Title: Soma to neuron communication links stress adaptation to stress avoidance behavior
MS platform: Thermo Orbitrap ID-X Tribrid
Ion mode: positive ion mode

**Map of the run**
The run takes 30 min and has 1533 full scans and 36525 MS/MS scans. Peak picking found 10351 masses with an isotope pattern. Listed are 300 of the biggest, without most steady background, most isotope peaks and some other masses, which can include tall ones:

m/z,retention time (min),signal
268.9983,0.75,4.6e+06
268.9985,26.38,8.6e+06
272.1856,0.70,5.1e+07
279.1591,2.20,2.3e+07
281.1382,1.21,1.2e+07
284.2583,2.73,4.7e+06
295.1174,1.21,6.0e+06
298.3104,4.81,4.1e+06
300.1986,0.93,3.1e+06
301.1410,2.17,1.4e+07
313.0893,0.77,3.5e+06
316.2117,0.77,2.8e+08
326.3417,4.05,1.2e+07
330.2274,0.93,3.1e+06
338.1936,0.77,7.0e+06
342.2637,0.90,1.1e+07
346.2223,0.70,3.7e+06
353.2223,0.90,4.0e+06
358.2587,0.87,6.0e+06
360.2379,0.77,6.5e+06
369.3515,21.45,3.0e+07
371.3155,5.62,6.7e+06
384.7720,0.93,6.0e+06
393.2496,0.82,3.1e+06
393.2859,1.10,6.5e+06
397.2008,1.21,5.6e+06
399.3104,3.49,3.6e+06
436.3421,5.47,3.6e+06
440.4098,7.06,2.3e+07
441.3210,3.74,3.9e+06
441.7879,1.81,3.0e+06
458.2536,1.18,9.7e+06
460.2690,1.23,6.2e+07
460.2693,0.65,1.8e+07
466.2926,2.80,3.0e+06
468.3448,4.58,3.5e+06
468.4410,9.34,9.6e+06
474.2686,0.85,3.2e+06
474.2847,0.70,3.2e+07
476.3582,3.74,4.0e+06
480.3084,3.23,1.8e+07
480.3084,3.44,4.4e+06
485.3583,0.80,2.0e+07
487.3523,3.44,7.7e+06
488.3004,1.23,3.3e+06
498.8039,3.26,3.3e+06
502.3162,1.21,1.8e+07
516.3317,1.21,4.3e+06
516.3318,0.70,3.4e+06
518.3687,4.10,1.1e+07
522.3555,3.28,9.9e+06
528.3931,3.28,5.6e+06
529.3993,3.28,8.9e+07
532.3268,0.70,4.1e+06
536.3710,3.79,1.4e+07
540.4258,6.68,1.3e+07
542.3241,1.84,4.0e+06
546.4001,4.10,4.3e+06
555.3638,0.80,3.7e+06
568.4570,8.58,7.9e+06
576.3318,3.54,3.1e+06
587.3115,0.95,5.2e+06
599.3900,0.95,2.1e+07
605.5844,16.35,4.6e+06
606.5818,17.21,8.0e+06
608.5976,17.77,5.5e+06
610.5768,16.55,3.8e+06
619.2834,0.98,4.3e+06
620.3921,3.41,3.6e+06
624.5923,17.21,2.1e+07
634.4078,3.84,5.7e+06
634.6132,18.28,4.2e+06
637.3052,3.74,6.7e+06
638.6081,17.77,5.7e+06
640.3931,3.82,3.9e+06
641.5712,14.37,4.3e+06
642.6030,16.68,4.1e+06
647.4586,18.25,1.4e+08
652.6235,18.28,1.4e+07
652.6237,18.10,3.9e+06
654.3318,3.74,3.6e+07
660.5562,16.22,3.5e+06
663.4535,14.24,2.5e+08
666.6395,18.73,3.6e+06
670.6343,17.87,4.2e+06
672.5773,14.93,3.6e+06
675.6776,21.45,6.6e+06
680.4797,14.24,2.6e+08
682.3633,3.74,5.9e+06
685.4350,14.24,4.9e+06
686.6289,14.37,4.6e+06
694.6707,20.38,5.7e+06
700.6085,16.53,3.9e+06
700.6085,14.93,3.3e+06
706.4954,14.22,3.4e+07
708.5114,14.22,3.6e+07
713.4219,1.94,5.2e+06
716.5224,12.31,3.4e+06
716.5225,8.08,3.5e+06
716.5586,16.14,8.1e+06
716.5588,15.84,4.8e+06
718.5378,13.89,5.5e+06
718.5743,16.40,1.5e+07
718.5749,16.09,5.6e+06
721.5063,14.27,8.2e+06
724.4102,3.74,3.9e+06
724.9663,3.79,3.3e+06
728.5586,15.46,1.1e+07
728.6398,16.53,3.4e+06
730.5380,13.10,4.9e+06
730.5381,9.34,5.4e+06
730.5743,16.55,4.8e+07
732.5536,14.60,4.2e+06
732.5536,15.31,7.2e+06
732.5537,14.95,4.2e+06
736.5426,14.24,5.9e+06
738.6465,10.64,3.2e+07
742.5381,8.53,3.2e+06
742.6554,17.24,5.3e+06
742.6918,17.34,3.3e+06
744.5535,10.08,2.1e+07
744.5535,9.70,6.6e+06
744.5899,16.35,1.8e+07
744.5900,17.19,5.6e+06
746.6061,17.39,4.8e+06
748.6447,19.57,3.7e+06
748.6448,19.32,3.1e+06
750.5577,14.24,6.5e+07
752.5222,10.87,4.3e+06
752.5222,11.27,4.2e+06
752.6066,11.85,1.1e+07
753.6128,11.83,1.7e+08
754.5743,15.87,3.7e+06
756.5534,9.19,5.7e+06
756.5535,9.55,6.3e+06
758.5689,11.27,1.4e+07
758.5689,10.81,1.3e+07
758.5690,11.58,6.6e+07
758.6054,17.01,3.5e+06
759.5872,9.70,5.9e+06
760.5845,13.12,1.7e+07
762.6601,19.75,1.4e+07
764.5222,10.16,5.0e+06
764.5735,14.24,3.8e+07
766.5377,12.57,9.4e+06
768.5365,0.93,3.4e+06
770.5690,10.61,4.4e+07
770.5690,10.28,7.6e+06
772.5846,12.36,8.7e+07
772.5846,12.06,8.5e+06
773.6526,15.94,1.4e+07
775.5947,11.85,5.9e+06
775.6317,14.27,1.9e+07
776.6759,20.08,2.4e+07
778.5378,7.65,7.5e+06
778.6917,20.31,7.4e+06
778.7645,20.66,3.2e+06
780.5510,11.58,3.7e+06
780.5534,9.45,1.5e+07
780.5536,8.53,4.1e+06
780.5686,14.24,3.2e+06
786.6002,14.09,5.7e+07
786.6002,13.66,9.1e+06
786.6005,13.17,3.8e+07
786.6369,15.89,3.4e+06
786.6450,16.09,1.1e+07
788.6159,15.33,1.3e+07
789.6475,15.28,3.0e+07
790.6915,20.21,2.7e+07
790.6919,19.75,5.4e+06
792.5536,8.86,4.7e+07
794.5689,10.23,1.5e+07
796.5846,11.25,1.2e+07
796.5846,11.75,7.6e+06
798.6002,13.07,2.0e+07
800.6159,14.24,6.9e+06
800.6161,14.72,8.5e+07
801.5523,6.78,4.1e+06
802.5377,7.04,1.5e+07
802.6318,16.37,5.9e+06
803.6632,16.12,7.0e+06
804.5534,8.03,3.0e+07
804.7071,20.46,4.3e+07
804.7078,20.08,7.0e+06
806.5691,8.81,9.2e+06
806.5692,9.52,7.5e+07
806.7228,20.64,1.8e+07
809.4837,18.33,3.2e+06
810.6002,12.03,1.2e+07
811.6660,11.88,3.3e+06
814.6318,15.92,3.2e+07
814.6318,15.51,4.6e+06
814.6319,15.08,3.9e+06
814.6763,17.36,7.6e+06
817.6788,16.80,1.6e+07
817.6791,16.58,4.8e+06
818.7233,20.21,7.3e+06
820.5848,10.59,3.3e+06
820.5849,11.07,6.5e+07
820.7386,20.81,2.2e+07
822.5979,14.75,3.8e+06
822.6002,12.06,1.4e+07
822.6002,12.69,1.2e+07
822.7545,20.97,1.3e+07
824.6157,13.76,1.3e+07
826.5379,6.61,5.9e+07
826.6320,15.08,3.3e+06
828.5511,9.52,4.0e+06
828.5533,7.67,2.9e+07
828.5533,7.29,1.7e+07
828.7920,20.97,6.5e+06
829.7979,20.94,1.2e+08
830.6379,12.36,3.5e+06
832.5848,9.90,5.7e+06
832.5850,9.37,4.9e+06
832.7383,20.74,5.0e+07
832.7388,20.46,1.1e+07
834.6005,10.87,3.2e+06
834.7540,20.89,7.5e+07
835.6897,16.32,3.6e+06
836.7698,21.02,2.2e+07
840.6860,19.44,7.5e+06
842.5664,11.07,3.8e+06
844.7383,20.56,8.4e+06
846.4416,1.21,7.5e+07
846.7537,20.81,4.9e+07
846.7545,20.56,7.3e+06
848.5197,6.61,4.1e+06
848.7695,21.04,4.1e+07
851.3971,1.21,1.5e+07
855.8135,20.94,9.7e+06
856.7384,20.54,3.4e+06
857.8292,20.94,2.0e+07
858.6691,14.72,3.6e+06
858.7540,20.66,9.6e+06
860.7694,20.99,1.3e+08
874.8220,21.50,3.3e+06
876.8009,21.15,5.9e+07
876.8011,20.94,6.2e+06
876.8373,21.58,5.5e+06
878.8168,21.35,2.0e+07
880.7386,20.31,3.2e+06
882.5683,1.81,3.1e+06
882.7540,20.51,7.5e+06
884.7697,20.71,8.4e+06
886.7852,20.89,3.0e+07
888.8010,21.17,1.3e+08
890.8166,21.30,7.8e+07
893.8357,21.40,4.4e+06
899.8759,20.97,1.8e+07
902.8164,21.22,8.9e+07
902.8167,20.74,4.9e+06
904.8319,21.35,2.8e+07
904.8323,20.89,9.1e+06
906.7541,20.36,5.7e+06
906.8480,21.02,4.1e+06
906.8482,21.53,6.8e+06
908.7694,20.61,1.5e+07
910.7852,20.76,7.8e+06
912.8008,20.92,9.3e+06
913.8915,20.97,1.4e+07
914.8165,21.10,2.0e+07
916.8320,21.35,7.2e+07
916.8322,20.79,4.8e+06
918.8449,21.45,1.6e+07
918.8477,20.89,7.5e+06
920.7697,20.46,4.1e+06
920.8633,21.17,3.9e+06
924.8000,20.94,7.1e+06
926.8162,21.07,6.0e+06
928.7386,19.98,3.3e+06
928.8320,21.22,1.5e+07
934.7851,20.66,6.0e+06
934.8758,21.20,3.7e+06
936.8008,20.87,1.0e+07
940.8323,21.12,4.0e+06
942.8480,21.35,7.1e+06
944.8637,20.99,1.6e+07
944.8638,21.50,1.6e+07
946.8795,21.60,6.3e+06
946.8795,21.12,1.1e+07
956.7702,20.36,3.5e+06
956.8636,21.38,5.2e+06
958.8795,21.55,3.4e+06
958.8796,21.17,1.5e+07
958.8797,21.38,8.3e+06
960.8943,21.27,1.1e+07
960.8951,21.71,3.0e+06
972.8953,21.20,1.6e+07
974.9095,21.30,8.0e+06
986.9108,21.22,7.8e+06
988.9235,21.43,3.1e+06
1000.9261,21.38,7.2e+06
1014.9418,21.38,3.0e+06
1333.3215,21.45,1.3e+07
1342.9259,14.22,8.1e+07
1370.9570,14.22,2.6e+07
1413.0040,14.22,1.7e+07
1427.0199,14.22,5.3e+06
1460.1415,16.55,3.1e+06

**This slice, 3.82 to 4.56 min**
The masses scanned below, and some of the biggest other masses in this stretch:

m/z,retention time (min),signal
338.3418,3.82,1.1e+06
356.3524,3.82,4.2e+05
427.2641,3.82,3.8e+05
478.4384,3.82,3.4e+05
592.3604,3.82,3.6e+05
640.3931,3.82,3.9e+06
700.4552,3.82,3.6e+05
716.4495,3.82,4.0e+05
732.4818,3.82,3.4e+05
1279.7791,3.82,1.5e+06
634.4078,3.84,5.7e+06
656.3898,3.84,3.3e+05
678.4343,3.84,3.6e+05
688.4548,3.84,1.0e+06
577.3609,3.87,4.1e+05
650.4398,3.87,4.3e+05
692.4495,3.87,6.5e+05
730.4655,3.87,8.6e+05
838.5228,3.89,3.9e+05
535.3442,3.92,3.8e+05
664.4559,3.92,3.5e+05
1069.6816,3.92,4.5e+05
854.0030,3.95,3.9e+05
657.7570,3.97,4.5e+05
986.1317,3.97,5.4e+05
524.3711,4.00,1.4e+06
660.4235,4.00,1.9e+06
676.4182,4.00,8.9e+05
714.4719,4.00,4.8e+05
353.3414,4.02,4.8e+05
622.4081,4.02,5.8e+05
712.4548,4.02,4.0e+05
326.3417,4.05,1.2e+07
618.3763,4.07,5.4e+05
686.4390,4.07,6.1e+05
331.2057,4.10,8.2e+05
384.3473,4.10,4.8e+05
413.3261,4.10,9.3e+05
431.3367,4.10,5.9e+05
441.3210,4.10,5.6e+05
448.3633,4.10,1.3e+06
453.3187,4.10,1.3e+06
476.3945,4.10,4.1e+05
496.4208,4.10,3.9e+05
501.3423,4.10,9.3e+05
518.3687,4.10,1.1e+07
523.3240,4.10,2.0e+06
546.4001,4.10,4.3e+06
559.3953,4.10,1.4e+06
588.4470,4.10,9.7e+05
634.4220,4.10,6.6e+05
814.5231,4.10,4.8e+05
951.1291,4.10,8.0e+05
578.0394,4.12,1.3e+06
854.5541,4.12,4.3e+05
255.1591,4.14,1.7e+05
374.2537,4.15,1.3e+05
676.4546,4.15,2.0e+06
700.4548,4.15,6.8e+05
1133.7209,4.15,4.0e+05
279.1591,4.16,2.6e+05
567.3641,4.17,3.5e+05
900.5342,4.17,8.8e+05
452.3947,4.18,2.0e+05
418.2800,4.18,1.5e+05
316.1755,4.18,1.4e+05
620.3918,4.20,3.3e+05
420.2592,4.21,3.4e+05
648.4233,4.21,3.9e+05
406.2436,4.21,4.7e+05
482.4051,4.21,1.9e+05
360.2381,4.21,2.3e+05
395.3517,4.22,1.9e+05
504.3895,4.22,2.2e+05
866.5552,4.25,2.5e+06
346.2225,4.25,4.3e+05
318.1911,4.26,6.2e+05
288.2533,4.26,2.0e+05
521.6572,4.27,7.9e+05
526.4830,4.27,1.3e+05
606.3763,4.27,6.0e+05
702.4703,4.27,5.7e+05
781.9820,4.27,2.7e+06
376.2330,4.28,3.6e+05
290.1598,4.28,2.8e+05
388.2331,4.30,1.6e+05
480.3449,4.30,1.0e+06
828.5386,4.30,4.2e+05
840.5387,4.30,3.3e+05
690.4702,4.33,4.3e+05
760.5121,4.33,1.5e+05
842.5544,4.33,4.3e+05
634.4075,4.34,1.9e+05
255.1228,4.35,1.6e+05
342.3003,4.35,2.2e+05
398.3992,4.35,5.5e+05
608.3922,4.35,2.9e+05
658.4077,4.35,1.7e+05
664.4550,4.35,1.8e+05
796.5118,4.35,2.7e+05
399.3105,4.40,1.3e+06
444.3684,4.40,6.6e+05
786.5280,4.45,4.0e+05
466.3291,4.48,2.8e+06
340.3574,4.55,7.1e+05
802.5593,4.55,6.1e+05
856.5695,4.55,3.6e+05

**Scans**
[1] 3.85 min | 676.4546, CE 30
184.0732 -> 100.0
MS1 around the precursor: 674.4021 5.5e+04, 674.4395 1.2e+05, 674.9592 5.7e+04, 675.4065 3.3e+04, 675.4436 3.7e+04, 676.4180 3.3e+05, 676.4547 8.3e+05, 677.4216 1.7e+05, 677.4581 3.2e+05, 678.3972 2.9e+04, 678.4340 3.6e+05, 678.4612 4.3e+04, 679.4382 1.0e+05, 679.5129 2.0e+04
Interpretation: Ion C35H67NO9P+, likely [M+H]+ of C35H66NO9P; structure open. Class: Glycerophospholipids.
Peak assignments:
- 184.0732 C5H15NO4P+

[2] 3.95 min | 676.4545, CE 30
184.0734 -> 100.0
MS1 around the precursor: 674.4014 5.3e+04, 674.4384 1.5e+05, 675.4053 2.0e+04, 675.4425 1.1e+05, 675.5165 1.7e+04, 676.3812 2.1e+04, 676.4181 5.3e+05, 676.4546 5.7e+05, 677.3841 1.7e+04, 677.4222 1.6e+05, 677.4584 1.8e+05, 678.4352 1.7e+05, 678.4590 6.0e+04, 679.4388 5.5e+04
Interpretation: Tentative composition C35H67NO9P+.
Peak assignments:
- 184.0734 C5H15NO4P+

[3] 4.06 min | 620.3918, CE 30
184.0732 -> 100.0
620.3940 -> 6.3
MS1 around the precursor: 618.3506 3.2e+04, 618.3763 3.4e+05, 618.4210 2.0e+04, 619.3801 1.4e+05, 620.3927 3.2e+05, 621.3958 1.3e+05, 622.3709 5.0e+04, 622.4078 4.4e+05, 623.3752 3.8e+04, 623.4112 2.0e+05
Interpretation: Ion formula C31H59NO9P+; adduct and structure open.
Peak assignments:
- 620.3940 C31H59NO9P+ precursor
- 184.0732 C5H15NO4P+

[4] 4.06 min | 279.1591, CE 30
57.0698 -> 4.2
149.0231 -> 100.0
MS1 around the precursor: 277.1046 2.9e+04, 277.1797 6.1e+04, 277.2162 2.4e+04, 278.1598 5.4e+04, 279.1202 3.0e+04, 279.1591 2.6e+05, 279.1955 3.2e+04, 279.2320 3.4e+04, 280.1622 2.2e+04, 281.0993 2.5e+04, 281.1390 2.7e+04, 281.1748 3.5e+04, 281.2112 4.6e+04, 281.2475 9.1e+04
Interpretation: Ion C16H23O4+, likely [M+H]+ of C16H22O4; structure open. Class: Benzene and substituted derivatives.
Peak assignments:
- 149.0231 C8H5O3+
- 57.0698 C4H9+

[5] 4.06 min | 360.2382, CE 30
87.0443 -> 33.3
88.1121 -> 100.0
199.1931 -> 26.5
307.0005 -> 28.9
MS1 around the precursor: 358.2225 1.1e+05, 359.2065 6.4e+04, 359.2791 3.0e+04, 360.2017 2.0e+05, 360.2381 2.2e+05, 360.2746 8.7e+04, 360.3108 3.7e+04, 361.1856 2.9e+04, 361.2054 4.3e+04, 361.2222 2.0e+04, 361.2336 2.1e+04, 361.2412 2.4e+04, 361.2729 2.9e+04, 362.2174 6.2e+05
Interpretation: Tentative composition C18H34NO6+. A better scan would help confirm this. The spectrum may be mixed.
Peak assignments:
- 88.1121 C5H14N+
- 87.0443 C4H7O2+

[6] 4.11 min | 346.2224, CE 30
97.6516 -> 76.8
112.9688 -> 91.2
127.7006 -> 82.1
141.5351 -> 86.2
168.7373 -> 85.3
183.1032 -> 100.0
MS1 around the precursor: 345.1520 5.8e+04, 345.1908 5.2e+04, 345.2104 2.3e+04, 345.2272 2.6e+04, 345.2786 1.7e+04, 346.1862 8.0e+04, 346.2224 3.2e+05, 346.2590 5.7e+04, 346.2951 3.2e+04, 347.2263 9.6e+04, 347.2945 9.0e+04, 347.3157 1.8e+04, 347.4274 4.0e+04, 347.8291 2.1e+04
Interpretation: Tentative composition C17H32NO6+. A better scan would help confirm this. Some main peaks are unassigned, so the spectrum may be mixed.

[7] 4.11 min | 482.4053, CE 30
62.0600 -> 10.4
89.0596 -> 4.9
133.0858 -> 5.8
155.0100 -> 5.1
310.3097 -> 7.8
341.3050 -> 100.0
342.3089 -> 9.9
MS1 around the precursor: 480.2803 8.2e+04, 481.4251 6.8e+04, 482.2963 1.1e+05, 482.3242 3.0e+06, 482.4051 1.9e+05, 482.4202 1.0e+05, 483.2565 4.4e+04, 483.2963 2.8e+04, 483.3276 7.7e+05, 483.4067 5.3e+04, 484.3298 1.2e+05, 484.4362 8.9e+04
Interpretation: Ion formula C25H56NO7+; adduct and structure open. A better scan would help confirm this. Some main peaks are unassigned, so the spectrum may be mixed. The spectrum may be mixed.

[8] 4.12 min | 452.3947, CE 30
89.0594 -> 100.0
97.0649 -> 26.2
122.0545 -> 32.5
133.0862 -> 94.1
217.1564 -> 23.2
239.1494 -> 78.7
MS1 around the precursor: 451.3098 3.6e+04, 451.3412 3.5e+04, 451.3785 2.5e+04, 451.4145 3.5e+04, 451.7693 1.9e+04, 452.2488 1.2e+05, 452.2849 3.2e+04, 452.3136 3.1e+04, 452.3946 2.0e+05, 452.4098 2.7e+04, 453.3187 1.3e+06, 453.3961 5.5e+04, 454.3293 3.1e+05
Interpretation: Likely CCCCCCCCCCCCCCOCCOCCOCCOCCOCCO or a close isomer (C24H50O6, [M+NH4]+). Class: Organooxygen compounds. The spectrum may be mixed.
Peak assignments:
- 239.1494 C10H23O6+
- 97.0649 C6H9O+

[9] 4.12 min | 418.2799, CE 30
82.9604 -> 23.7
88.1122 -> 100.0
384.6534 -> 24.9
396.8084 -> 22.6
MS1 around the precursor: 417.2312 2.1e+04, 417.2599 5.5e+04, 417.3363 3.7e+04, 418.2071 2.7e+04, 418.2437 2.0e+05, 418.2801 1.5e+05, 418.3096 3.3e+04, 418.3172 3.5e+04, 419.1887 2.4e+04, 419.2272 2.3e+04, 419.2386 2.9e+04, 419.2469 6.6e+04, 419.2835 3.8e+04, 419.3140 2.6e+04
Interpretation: Ion formula C21H40NO7+; adduct and structure open. A better scan would help confirm this. The spectrum may be mixed.
Peak assignments:
- 88.1122 C5H14N+

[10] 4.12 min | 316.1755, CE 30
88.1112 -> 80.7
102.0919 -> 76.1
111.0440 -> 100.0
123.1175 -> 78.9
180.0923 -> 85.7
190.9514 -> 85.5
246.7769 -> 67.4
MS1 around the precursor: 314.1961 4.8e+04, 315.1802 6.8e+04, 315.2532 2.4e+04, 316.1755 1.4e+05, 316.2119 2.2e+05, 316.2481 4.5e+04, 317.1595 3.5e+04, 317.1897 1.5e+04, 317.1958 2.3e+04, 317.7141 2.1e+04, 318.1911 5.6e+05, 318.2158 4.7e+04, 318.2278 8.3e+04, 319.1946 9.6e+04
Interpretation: Tentative composition C15H26NO6+. A better scan would help confirm this. The spectrum may be mixed.
Peak assignments:
- 180.0923 C14H12+•
- 123.1175 C9H15+
- 111.0440 C6H7O2+
- 102.0919 C5H12NO+
- 88.1112 C5H14N+

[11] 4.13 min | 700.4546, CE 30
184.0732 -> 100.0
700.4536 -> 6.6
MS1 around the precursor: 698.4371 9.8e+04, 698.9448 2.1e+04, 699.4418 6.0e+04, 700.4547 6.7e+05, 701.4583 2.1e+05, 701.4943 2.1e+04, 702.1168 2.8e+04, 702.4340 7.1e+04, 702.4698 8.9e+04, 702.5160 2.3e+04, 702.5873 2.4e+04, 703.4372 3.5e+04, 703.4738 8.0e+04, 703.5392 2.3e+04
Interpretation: Probably PS 31:2, C37H68NO10P, as [M+H-H2O]+. A better scan would help confirm this.
Peak assignments:
- 700.4536 C37H67NO9P+ precursor
- 184.0732 C5H15NO4P+

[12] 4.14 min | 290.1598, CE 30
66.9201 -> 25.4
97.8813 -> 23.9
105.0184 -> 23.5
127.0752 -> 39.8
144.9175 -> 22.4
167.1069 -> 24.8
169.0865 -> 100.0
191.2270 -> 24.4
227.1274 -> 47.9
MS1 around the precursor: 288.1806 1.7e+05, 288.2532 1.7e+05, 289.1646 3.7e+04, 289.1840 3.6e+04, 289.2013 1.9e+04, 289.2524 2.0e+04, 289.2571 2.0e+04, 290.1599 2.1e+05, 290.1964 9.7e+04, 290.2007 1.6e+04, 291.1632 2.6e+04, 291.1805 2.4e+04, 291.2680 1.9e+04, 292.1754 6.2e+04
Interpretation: Tentative composition C13H24NO6+.
Peak assignments:
- 227.1274 C12H19O4+ loss of CH5NO2
- 169.0865 C9H13O3+
- 167.1069 C10H15O2+
- 127.0752 C7H11O2+
- 105.0184 C3H5O4+
Possible structures for C13H23NO6 [M+H]+ (probability):
- diethyl 2-[(2S)-4-methyl-1-nitropentan-2-yl]propanedioate, CCOC(=O)C(C(=O)OCC)C(CC(C)C)C[N+](=O)[O-] (0.16)
- none of these (0.84)

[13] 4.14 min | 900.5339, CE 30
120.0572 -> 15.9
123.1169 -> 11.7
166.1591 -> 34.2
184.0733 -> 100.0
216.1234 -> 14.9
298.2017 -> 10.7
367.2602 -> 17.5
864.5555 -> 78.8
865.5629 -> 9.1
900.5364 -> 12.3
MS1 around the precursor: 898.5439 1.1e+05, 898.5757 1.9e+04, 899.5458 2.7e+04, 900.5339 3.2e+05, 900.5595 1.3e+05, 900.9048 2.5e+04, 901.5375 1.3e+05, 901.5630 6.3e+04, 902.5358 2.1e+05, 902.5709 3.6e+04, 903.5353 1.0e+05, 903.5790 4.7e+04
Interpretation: Neutral losses: HCl to 864.5555. Small ions: 166.1591 C11H20N+, 123.1169 C9H15+. Formula: undetermined. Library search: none.

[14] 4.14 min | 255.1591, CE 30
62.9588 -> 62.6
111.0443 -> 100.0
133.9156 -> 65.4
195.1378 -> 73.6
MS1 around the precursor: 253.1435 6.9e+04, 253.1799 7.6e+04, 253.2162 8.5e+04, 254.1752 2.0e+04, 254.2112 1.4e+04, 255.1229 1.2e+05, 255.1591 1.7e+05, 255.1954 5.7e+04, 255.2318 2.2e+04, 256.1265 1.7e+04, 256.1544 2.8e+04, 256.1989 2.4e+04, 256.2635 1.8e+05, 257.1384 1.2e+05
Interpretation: Tentative composition C14H23O4+. A better scan would help confirm this. The spectrum may be mixed.
Peak assignments:
- 195.1378 C12H19O2+ loss of C2H4O2
- 111.0443 C6H7O2+

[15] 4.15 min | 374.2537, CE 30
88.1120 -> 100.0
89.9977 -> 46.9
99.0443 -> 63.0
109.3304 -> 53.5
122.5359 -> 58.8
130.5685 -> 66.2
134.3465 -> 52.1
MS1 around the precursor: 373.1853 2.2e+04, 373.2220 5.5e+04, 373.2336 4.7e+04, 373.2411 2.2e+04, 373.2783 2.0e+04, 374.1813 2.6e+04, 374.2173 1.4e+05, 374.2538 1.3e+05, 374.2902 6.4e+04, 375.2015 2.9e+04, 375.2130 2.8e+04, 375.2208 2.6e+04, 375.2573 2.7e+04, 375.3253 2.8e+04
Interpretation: Tentative composition C19H36NO6+. Some main peaks are unassigned, so the spectrum may be mixed. The spectrum may be mixed.

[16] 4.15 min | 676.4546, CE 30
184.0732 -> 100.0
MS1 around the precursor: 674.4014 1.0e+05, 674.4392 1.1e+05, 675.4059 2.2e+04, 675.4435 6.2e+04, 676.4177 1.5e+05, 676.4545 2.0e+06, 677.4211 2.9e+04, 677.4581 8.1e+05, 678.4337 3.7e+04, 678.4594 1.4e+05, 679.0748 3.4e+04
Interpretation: Ion C35H67NO9P+, likely [M+H]+ of C35H66NO9P; structure open. Class: Glycerophospholipids.
Peak assignments:
- 184.0732 C5H15NO4P+

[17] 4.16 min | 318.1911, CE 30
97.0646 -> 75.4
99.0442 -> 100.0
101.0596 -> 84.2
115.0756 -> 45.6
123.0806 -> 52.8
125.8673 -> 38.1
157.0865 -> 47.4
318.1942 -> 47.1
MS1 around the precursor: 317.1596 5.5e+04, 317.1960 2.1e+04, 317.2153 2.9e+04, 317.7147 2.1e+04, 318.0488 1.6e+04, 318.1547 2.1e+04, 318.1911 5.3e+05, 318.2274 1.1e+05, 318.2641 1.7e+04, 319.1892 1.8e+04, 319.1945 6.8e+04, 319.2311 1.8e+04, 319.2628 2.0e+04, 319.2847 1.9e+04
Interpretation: Tentative composition C15H28NO6+.
Peak assignments:
- 318.1942 C15H28NO6+ precursor
- 157.0865 C8H13O3+
- 123.0806 C8H11O+
- 115.0756 C6H11O2+
- 101.0596 C5H9O2+
- 99.0442 C5H7O2+
- 97.0646 C6H9O+

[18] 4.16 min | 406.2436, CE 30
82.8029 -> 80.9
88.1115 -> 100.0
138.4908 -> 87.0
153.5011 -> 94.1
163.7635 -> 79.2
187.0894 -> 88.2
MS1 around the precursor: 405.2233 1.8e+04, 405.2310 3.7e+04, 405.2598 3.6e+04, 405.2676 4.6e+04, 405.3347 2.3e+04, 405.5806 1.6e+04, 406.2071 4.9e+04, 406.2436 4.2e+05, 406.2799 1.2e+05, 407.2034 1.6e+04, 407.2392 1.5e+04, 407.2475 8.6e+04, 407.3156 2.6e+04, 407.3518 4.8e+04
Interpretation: Tentative composition C19H36NO8+. A better scan would help confirm this. Some main peaks are unassigned, so the spectrum may be mixed.

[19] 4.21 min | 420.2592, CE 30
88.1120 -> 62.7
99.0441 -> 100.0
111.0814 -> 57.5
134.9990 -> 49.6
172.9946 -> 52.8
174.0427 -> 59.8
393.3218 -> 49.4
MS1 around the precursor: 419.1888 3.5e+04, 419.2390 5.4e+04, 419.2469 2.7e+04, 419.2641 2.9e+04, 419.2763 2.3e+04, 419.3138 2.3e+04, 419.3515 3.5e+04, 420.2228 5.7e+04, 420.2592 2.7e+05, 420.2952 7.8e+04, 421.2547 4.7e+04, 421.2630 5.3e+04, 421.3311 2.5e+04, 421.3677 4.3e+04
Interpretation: Tentative composition C20H38NO8+. A better scan would help confirm this.

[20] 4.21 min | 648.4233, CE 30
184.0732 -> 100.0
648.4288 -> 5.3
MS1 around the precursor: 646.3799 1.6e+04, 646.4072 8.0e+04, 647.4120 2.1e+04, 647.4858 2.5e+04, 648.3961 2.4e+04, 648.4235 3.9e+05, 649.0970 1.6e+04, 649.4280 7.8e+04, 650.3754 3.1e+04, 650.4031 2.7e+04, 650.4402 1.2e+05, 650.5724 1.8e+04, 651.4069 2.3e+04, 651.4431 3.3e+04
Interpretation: Tentative composition C33H63NO9P+.
Peak assignments:
- 648.4288 C33H63NO9P+ precursor
- 184.0732 C5H15NO4P+

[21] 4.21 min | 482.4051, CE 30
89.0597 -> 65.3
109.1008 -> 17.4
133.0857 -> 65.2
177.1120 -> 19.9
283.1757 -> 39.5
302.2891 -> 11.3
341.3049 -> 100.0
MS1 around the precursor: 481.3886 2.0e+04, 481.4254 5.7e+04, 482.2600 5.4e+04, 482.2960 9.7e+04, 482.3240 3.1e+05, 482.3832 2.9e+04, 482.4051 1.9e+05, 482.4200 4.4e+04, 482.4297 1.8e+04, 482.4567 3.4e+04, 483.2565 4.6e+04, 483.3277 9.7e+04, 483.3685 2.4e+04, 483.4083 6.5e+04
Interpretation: Ion C25H56NO7+, likely [M+NH4]+ of C25H52O7; structure open. The spectrum may be mixed.
Peak assignments:
- 283.1757 C12H27O7+
- 109.1008 C8H13+

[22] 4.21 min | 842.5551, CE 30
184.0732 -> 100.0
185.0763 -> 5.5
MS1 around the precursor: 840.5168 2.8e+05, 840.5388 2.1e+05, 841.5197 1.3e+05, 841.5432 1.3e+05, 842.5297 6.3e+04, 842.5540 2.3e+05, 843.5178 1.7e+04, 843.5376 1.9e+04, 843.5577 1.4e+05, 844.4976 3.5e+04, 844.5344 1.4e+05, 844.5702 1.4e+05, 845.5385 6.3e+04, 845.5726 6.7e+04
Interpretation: Tentative composition C45H81NO11P+.
Peak assignments:
- 184.0732 C5H15NO4P+

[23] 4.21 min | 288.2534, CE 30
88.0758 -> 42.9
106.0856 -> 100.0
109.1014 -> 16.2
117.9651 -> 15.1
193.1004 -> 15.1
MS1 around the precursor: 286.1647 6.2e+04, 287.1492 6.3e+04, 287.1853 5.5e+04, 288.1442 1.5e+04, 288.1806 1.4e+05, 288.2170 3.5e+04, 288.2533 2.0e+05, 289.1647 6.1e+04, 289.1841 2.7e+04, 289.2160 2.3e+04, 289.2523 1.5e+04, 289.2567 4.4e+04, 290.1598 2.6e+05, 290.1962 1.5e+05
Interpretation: Ion C16H34NO3+, likely [M+H]+ of C16H33NO3; structure open. Class: Fatty Acyls. The spectrum may be mixed.
Peak assignments:
- 109.1014 C8H13+
- 106.0856 C4H12NO2+
- 88.0758 C4H10NO+
Possible structures for C16H33NO3 [M+H]+ (probability):
- Lauryl diethanolamide, CCCCCCCCCCCC(=O)N(CCO)CCO (0.32)
- none of these (0.68)

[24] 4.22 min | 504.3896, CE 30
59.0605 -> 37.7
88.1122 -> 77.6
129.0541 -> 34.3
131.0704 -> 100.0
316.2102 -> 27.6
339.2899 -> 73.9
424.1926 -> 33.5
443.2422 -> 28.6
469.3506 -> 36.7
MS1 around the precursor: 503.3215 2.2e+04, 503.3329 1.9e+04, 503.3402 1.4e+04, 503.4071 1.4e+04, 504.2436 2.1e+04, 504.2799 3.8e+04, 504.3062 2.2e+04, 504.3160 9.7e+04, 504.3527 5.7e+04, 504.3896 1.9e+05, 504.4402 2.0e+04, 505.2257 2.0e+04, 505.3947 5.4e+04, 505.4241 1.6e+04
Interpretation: Ion formula C27H54NO7+; adduct and structure open.
Peak assignments:
- 469.3506 C27H49O6+ loss of H2O + NH3
- 339.2899 C21H39O3+
- 131.0704 C6H11O3+
- 129.0541 C6H9O3+

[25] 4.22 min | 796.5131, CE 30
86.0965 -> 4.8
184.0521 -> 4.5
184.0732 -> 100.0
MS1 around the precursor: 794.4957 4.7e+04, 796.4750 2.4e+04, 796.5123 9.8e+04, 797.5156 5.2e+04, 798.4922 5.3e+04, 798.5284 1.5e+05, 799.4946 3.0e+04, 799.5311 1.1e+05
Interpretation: Probably PS 37:5, C43H74NO10P, as [M+H]+.
Peak assignments:
- 184.0732 C5H15NO4P+
- 86.0965 C5H12N+

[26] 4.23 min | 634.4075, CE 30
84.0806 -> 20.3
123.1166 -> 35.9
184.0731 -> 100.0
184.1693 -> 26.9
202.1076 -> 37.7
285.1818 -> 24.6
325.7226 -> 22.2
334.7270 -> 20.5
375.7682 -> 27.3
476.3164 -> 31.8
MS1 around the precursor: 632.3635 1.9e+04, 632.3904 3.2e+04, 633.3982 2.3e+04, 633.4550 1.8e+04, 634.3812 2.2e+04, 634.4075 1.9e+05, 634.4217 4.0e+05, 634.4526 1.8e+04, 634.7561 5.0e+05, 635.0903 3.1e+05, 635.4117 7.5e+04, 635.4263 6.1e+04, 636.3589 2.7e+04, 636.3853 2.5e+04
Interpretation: Tentative composition C32H61NO9P+. The spectrum may be mixed.
Peak assignments:
- 285.1818 C12H30O5P+
- 202.1076 C9H16NO4+
- 184.1693 C11H22NO+
- 184.0731 C5H15NO4P+
- 123.1166 C9H15+
- 84.0806 C5H10N+

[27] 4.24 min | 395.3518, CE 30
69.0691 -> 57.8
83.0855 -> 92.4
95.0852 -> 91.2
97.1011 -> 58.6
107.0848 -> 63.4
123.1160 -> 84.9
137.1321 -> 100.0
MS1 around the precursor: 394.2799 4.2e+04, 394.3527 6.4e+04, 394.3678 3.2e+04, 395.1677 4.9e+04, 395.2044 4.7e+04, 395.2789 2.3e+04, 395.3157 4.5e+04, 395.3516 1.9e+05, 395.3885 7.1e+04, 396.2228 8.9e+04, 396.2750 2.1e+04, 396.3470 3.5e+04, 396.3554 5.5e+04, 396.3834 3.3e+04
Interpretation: Ion formula C25H47O3+; adduct and structure open.
Peak assignments:
- 137.1321 C10H17+
- 123.1160 C9H15+
- 107.0848 C8H11+
- 97.1011 C7H13+
- 95.0852 C7H11+
- 83.0855 C6H11+
- 69.0691 C5H9+

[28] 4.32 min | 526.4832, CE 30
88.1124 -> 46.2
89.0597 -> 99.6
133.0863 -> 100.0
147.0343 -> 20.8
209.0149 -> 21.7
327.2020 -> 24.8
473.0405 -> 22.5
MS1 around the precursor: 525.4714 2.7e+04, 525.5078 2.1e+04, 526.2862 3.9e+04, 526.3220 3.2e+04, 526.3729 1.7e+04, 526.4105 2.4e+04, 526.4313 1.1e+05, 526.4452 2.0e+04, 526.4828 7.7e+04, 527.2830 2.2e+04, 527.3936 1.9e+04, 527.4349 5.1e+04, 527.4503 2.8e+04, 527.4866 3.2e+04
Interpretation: Small ions: 89.0597 C4H9O2+, 88.1124 C5H14N+. Formula: undetermined. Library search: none. The spectrum may be mixed.

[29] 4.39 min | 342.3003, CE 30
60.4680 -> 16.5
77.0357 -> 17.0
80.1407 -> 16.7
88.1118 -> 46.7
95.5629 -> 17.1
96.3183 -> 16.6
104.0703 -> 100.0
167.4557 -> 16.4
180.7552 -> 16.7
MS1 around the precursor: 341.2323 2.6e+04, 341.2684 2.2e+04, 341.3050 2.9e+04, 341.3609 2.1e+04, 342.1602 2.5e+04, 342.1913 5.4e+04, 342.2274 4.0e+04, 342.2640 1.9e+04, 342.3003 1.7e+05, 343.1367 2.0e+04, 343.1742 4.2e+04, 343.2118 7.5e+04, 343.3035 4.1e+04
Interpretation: Ion formula C20H40NO3+; adduct and structure open.
Peak assignments:
- 104.0703 C4H10NO2+
- 88.1118 C5H14N+

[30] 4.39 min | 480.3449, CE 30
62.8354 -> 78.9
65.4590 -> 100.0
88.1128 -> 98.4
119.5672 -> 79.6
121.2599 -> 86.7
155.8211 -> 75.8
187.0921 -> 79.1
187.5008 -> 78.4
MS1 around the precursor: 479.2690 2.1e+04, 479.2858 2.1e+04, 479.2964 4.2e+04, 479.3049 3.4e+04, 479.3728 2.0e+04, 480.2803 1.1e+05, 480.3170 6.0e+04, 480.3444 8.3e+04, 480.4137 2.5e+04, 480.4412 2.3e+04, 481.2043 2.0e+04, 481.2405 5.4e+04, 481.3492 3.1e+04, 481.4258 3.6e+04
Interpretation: Ion formula C24H51NO6P+; adduct and structure open. A better scan would help confirm this. Some main peaks are unassigned, so the spectrum may be mixed. The spectrum may be mixed.

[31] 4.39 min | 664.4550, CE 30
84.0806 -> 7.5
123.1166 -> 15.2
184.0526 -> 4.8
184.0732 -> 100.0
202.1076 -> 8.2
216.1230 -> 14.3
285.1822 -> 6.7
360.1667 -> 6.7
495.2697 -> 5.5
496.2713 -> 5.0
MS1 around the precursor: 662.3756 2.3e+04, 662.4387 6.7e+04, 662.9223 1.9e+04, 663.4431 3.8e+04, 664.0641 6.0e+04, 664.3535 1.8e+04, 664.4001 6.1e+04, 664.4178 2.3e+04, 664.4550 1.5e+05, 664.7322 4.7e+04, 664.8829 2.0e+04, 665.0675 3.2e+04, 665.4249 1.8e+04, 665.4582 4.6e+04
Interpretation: Probably PS O-28:1, C34H66NO9P, as [M+H]+. The spectrum may be mixed.
Peak assignments:
- 495.2697 C23H44O9P+
- 285.1822 C12H30O5P+
- 216.1230 C10H18NO4+
- 202.1076 C9H16NO4+
- 184.0732 C5H15NO4P+
- 123.1166 C9H15+
- 84.0806 C5H10N+

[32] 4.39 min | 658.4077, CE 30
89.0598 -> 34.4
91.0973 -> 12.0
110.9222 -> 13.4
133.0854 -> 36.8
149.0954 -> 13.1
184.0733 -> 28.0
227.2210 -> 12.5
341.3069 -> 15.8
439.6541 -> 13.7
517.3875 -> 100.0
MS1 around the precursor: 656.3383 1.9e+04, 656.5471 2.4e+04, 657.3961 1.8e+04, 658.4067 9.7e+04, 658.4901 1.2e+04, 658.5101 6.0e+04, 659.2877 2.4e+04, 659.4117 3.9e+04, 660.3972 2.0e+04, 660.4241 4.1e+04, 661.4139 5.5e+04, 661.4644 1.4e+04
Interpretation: Tentative composition C34H61NO9P+. This ion alone may not settle the call.
Peak assignments:
- 517.3875 C32H53O5+
- 341.3069 C24H39N+•
- 184.0733 C5H15NO4P+
- 149.0954 C10H13O+

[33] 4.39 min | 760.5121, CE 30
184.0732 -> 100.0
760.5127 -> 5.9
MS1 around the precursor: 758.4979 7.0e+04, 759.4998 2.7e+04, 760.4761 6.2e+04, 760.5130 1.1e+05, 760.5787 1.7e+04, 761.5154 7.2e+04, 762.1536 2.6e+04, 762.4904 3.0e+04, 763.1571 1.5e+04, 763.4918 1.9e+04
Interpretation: Tentatively the lipid PS 34:2 (C40H74NO10P, [M+H]+).
Peak assignments:
- 760.5127 C40H75NO10P+ precursor
- 184.0732 C5H15NO4P+

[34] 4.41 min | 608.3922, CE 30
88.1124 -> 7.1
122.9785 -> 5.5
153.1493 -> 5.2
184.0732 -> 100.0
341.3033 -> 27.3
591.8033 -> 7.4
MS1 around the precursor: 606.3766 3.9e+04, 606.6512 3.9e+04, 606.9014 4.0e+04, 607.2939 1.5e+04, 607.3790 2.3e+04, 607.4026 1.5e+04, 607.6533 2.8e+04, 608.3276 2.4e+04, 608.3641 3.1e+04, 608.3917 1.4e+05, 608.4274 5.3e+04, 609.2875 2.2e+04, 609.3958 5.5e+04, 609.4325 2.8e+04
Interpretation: Tentatively the lipid PC 22:1;O (C30H59NO9P, [M]+). The spectrum may be mixed.
Peak assignments:
- 184.0732 C5H15NO4P+
- 88.1124 C5H14N+

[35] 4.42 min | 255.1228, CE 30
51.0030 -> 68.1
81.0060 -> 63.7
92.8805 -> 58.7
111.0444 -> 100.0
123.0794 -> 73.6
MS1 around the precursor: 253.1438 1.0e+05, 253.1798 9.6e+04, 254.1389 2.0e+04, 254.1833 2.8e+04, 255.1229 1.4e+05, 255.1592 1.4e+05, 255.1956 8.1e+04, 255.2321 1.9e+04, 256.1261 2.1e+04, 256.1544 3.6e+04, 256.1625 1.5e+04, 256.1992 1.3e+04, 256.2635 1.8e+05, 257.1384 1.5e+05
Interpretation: Tentative composition C13H19O5+. This ion alone may not settle the call. Some main peaks are unassigned, so the spectrum may be mixed. The spectrum may be mixed.

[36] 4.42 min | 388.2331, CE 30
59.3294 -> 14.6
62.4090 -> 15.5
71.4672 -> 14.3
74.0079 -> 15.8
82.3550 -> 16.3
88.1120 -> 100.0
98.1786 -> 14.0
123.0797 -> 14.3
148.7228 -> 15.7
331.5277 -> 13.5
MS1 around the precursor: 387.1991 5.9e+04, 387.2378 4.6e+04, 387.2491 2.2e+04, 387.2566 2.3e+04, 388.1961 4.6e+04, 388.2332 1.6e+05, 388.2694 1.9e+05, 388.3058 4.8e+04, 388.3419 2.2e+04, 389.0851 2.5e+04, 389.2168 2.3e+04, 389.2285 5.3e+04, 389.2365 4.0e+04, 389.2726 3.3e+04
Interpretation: Tentative composition C19H34NO7+. This ion alone may not settle the call. Some main peaks are unassigned, so the spectrum may be mixed. The spectrum may be mixed.

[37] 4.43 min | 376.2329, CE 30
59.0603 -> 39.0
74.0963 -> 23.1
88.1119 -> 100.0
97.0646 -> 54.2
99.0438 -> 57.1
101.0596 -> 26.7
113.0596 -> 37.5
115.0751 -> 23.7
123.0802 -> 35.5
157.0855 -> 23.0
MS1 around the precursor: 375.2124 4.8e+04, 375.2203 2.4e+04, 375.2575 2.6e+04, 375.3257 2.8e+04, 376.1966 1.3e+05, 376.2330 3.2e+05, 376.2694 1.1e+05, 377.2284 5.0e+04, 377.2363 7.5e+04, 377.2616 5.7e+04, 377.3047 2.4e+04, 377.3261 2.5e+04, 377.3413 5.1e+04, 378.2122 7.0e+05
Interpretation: Tentative composition C18H34NO7+.
Peak assignments:
- 157.0855 C8H13O3+
- 123.0802 C8H11O+
- 115.0751 C6H11O2+
- 113.0596 C6H9O2+
- 101.0596 C5H9O2+
- 99.0438 C5H7O2+
- 97.0646 C6H9O+

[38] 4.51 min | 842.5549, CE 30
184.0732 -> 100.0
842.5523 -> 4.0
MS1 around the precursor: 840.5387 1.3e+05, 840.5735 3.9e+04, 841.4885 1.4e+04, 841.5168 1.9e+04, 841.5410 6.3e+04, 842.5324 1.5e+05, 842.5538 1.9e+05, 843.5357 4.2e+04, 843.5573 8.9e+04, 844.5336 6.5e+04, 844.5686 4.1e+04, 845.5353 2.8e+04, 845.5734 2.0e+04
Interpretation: Tentative composition C45H81NO11P+.
Peak assignments:
- 842.5523 C45H81NO11P+ precursor
- 184.0732 C5H15NO4P+

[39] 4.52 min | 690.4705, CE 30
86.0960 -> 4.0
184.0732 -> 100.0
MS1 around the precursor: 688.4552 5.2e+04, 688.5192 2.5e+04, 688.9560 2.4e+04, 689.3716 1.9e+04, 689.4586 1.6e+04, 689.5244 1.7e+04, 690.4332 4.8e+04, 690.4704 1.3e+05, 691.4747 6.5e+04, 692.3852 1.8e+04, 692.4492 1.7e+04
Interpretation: Tentatively the lipid PC 28:2;O (C36H68NO9P, [M+H]+). A better scan would help confirm this.
Peak assignments:
- 184.0732 C5H15NO4P+
- 86.0960 C5H12N+

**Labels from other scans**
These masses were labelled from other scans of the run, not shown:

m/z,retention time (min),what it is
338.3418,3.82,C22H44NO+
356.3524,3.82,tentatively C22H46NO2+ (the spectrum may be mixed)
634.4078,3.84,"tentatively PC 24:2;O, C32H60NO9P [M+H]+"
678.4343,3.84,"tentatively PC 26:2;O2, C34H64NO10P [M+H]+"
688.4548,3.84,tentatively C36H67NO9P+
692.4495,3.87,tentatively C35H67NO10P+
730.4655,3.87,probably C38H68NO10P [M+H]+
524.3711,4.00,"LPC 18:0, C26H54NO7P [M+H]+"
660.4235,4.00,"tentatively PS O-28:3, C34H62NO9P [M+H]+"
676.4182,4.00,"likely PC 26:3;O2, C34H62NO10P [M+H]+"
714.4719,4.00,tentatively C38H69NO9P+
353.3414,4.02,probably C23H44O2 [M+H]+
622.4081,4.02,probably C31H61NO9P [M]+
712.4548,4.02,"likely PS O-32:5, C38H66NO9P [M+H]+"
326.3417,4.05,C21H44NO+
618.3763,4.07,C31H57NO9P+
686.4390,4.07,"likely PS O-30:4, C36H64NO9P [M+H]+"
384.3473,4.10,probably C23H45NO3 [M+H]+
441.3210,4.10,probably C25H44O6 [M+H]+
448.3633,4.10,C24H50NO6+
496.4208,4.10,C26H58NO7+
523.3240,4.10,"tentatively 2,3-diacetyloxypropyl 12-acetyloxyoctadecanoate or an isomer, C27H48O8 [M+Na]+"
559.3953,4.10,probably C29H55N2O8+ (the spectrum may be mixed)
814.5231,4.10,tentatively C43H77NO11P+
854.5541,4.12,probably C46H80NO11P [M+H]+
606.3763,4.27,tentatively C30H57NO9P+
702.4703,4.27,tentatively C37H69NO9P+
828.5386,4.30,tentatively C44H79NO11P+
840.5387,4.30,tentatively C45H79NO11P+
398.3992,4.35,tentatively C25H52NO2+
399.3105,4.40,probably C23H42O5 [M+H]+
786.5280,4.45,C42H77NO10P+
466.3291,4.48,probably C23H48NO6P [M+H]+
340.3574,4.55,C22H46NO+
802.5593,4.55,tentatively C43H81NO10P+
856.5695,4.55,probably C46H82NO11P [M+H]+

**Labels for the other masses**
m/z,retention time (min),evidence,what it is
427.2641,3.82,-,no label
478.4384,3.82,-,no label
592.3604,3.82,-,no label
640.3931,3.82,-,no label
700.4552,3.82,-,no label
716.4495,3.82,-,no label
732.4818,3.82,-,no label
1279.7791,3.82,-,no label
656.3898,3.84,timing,probably [M+Na]+ of the molecule that gives 634.4078 (tentatively PC 24:2;O)
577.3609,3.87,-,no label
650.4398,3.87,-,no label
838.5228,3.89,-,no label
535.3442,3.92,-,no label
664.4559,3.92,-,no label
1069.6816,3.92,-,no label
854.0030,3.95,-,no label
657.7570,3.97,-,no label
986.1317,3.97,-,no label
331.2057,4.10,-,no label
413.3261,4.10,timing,probably [M+H-H2O]+ of the molecule that gives 448.3633 (C24H46O6)
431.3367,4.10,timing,probably [M+H]+ of the molecule that gives 448.3633 (C24H46O6)
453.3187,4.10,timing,probably [M+Na]+ of the molecule that gives 448.3633 (C24H46O6)
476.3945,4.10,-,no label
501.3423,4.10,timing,probably [M+H]+ of the molecule that gives 523.3240 (C27H48O8)
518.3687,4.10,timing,probably [M+NH4]+ of the molecule that gives 523.3240 (C27H48O8)
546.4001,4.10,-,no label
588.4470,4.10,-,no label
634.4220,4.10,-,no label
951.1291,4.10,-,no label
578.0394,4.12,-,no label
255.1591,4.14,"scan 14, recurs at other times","tentatively C14H23O4+ (the spectrum may be mixed) (perhaps background, or a peak's tail)"
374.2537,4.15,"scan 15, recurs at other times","tentatively C19H36NO6+ (the spectrum may be mixed) (perhaps background, or a peak's tail)"
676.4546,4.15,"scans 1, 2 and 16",probably C35H66NO9P [M+H]+
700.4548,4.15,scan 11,"likely PS 31:2, C37H68NO10P [M+H-H2O]+"
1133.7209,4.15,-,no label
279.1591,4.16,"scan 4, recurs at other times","probably C16H22O4 [M+H]+ (perhaps background, or a peak's tail)"
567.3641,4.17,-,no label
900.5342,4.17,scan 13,no label
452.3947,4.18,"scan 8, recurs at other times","likely CCCCCCCCCCCCCCOCCOCCOCCOCCOCCO or an isomer, C24H50O6 [M+NH4]+ (the spectrum may be mixed), usually a lab contaminant (perhaps background, or a peak's tail)"
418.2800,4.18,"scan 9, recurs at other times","probably C21H40NO7+ (the spectrum may be mixed) (perhaps background, or a peak's tail)"
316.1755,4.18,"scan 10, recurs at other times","tentatively C15H26NO6+ (the spectrum may be mixed) (perhaps background, or a peak's tail)"
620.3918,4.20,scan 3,C31H59NO9P+
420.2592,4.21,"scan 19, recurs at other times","tentatively C20H38NO8+ (perhaps background, or a peak's tail)"
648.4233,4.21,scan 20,tentatively C33H63NO9P+
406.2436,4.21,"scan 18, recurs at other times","tentatively C19H36NO8+ (the spectrum may be mixed) (perhaps background, or a peak's tail)"
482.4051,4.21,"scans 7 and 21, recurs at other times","probably C25H52O7 [M+NH4]+ (the spectrum may be mixed) (perhaps background, or a peak's tail)"
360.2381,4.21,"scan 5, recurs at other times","tentatively C18H34NO6+ (the spectrum may be mixed) (perhaps background, or a peak's tail)"
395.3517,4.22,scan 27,C25H47O3+
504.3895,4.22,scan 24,C27H54NO7+
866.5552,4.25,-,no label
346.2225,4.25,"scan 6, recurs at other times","tentatively C17H32NO6+ (the spectrum may be mixed) (perhaps background, or a peak's tail)"
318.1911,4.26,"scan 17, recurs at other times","tentatively C15H28NO6+ (perhaps background, or a peak's tail)"
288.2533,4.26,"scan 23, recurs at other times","probably C16H33NO3 [M+H]+ (the spectrum may be mixed) (perhaps background, or a peak's tail)"
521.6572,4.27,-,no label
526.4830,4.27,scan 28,no label
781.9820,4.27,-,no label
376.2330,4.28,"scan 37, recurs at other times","tentatively C18H34NO7+ (perhaps background, or a peak's tail)"
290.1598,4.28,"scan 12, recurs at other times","tentatively C13H24NO6+ (perhaps background, or a peak's tail)"
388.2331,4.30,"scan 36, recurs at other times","tentatively C19H34NO7+ (the spectrum may be mixed) (perhaps background, or a peak's tail)"
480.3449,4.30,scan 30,probably C24H51NO6P+ (the spectrum may be mixed)
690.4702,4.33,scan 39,"tentatively PC 28:2;O, C36H68NO9P [M+H]+"
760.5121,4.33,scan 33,"tentatively PS 34:2, C40H74NO10P [M+H]+"
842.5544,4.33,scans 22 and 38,tentatively C45H81NO11P+
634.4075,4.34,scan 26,tentatively C32H61NO9P+ (the spectrum may be mixed)
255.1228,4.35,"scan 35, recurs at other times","tentatively C13H19O5+ (the spectrum may be mixed) (perhaps background, or a peak's tail)"
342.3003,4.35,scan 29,C20H40NO3+
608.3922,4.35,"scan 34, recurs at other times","tentatively PC 22:1;O, C30H59NO9P [M]+ (the spectrum may be mixed) (perhaps background, or a peak's tail)"
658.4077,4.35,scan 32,tentatively C34H61NO9P+
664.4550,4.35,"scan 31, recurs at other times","likely PS O-28:1, C34H66NO9P [M+H]+ (the spectrum may be mixed) (perhaps background, or a peak's tail)"
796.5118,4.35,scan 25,"likely PS 37:5, C43H74NO10P [M+H]+"
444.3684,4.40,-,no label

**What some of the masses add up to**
- At 3.84 min, 2 masses probably come from one molecule, tentatively PC 24:2;O (C32H60NO9P): 634.4078 [M+H]+ and 656.3898 [M+Na]+.
- At 4.10 min, 3 masses probably come from one molecule, tentatively 2,3-diacetyloxypropyl 12-acetyloxyoctadecanoate or an isomer (C27H48O8): 523.3240 [M+Na]+, 501.3423 [M+H]+ and 518.3687 [M+NH4]+.
- At 4.10 min, 4 masses probably come from one molecule, C24H46O6: 448.3633 [M+NH4]+, 431.3367 [M+H]+, 453.3187 [M+Na]+ and 413.3261 [M+H-H2O]+.